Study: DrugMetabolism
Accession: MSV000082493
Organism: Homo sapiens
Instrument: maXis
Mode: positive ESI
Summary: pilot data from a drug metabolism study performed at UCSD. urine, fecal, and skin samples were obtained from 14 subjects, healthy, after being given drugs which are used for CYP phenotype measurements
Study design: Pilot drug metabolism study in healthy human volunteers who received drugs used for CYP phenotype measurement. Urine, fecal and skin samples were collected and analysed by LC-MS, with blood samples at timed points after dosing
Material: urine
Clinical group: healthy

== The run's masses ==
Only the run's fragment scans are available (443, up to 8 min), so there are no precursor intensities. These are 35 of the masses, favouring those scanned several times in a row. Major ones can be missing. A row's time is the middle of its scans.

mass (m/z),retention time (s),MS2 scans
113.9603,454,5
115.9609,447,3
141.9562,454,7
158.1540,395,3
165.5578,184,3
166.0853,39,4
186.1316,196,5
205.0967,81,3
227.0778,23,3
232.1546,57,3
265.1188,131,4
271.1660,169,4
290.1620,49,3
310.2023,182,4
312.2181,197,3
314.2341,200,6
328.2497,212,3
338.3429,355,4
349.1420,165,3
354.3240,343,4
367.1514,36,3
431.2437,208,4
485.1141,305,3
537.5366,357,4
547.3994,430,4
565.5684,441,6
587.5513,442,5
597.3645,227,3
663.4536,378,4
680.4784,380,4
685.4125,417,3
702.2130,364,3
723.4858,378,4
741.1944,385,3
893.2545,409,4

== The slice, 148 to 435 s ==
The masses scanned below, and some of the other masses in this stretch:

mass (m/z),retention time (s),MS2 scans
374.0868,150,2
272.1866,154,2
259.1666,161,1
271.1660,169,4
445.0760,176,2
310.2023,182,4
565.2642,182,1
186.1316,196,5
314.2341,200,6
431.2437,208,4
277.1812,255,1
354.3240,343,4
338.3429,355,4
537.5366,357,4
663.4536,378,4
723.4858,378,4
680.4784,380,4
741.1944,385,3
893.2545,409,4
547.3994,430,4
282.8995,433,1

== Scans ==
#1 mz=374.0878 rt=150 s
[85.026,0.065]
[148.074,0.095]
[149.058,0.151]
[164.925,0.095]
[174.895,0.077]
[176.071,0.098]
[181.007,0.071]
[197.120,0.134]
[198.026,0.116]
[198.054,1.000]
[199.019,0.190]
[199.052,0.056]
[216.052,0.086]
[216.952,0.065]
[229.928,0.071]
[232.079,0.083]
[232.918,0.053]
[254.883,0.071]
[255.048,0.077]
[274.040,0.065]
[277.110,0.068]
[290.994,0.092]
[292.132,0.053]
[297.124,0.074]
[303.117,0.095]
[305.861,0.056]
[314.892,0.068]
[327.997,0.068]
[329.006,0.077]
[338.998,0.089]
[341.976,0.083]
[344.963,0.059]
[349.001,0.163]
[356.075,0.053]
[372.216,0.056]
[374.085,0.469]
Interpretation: Likely formula C16H17NO8 ([M+Na]+, ion C16H17NNaO8+). This scan alone may not settle the call.
Peak formulas, by exact mass: 374.085 C16H17NNaO8+ (precursor); 356.075 C16H15NNaO7+ (H2O lost); 198.054 C12H8NO2+; 176.071 C10H10NO2+; 85.026 C2H6NaO2+

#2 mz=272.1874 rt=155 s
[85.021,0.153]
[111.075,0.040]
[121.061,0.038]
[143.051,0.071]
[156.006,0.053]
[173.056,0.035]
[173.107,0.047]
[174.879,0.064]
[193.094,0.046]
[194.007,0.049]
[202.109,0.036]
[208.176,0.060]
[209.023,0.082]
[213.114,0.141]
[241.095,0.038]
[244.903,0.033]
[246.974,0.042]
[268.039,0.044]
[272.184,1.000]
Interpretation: The ion is C14H26NO4+. This scan alone may not settle the call.

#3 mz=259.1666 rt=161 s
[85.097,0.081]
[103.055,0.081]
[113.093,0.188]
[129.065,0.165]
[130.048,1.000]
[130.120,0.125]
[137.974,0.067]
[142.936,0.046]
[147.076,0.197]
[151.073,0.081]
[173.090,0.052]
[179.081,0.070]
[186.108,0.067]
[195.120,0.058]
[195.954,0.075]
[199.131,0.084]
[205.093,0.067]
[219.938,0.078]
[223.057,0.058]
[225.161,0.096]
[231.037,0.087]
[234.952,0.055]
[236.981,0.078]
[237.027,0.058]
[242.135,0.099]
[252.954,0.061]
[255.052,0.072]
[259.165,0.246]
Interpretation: Likely Gln-C7:0, CCCCCCC(=O)NC(CCC(N)=O)C(=O)O or a close isomer (C12H22N2O4, [M+H]+). Class: Carboxylic acids and derivatives.
Peak formulas, by exact mass: 259.165 C12H23N2O4+ (precursor); 242.135 C12H20NO4+ (NH3 lost); 199.131 C11H19O3+ (CH4N2O lost); 179.081 C9H11N2O2+; 173.090 C7H13N2O3+ (C5H10O lost); 151.073 C9H11O2+; 147.076 C5H11N2O3+; 130.048 C5H8NO3+; 129.065 C5H9N2O2+; 103.055 C8H7+
Candidates for C12H22N2O4 [M+H]+, with the chance of each: 47% Gln-C7:0, CCCCCCC(=O)NC(CCC(N)=O)C(=O)O; 8% 4-methylhexanoylglutamine, CCC(C)CCC(=O)NC(CCC(N)=O)C(=O)O; 45% something else

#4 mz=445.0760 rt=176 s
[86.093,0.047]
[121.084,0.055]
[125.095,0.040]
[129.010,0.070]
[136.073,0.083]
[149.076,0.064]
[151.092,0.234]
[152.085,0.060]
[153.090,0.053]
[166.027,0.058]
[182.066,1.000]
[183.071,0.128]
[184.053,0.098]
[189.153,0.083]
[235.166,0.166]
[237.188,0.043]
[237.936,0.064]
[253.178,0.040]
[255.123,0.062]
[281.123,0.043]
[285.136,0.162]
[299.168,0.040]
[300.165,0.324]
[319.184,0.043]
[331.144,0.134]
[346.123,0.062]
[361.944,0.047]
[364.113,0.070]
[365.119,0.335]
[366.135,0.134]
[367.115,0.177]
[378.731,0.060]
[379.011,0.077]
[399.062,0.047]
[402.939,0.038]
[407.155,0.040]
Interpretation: Precursor loses SO3 to 365.119. By mass alone: 121.084 C5H13O3+.

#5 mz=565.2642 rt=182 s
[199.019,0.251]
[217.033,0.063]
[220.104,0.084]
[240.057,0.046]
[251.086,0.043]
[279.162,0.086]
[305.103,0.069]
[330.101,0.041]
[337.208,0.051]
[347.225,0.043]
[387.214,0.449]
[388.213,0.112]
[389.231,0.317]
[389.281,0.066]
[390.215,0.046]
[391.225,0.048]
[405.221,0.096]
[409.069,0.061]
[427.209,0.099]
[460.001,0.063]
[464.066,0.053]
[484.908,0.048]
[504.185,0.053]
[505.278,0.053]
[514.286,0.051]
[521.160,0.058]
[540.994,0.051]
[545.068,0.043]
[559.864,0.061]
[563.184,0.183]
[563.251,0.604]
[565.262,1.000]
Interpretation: Tentative composition C27H42NaO11+. This scan alone may not settle the call.
Peak formulas, by exact mass: 565.262 C27H42NaO11+ (precursor); 409.069 C16H18NaO11+; 305.103 C16H17O6+

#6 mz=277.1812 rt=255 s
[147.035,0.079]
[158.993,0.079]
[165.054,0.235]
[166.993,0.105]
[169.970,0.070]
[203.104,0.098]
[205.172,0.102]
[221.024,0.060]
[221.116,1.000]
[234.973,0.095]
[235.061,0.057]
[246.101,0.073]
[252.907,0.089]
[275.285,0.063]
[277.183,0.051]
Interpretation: [M+H]+ of C17H24O3; best candidate, uncertain: 3,5-Di-tert-butyl-4-hydroxycinnamic acid, (E)-, CC(C)(C)c1cc(C=CC(=O)O)cc(C(C)(C)C)c1O. This scan alone may not settle the call.
Peak formulas, by exact mass: 221.116 C13H17O3+ (C4H8 lost); 203.104 C13H15O2+ (C4H10O lost); 165.054 C9H9O3+
Candidates for C17H24O3 [M+H]+, with the chance of each: 61% 3,5-Di-tert-butyl-4-hydroxycinnamic acid, (E)-, CC(C)(C)c1cc(C=CC(=O)O)cc(C(C)(C)C)c1O; 3% 6,8-ditert-butyl-2-hydroxy-2,3-dihydrochromen-4-one, CC(C)(C)c1cc2c(c(C(C)(C)C)c1)OC(O)CC2=O; 36% something else

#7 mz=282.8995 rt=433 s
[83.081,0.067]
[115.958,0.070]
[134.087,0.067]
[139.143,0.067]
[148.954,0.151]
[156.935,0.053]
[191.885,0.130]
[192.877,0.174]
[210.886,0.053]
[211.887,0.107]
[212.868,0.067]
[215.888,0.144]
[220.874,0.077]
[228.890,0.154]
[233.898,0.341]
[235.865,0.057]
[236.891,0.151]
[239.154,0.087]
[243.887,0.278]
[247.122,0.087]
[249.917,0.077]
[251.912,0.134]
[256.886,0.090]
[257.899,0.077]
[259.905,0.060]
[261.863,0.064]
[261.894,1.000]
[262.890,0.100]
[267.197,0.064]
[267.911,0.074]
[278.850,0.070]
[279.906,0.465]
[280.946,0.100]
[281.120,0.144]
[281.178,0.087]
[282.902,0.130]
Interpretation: Precursor loses HF to 262.890, CH2O2 to 236.891.

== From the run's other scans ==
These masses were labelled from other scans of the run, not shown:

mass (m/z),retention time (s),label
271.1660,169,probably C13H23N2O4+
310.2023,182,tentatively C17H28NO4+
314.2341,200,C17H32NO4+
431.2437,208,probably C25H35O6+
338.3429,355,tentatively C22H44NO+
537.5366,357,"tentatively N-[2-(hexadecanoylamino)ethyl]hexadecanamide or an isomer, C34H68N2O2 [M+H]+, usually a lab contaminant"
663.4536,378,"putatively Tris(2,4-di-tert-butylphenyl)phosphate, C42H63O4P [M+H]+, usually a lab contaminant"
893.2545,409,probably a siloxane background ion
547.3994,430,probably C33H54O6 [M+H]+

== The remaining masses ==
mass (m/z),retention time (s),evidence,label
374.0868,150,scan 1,probably C16H17NO8 [M+Na]+
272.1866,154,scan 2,probably C14H26NO4+
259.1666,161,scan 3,"likely Gln-C7:0 or an isomer, C12H22N2O4 [M+H]+"
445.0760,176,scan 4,unknown
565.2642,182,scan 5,tentatively C27H42NaO11+
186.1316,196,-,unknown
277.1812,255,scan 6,"tentatively 3,5-Di-tert-butyl-4-hydroxycinnamic acid, (E)-, C17H24O3 [M+H]+, usually a lab contaminant"
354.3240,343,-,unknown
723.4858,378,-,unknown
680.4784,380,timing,"probably [M+NH4]+ of the molecule that gives 663.4536 (putatively Tris(2,4-di-tert-butylphenyl)phosphate), usually a lab contaminant"
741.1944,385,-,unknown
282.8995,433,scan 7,unknown

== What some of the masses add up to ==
- At 378 s, 2 masses probably come from one molecule, putatively Tris(2,4-di-tert-butylphenyl)phosphate (C42H63O4P), usually a lab contaminant: 663.4536 [M+H]+ and 680.4784 [M+NH4]+.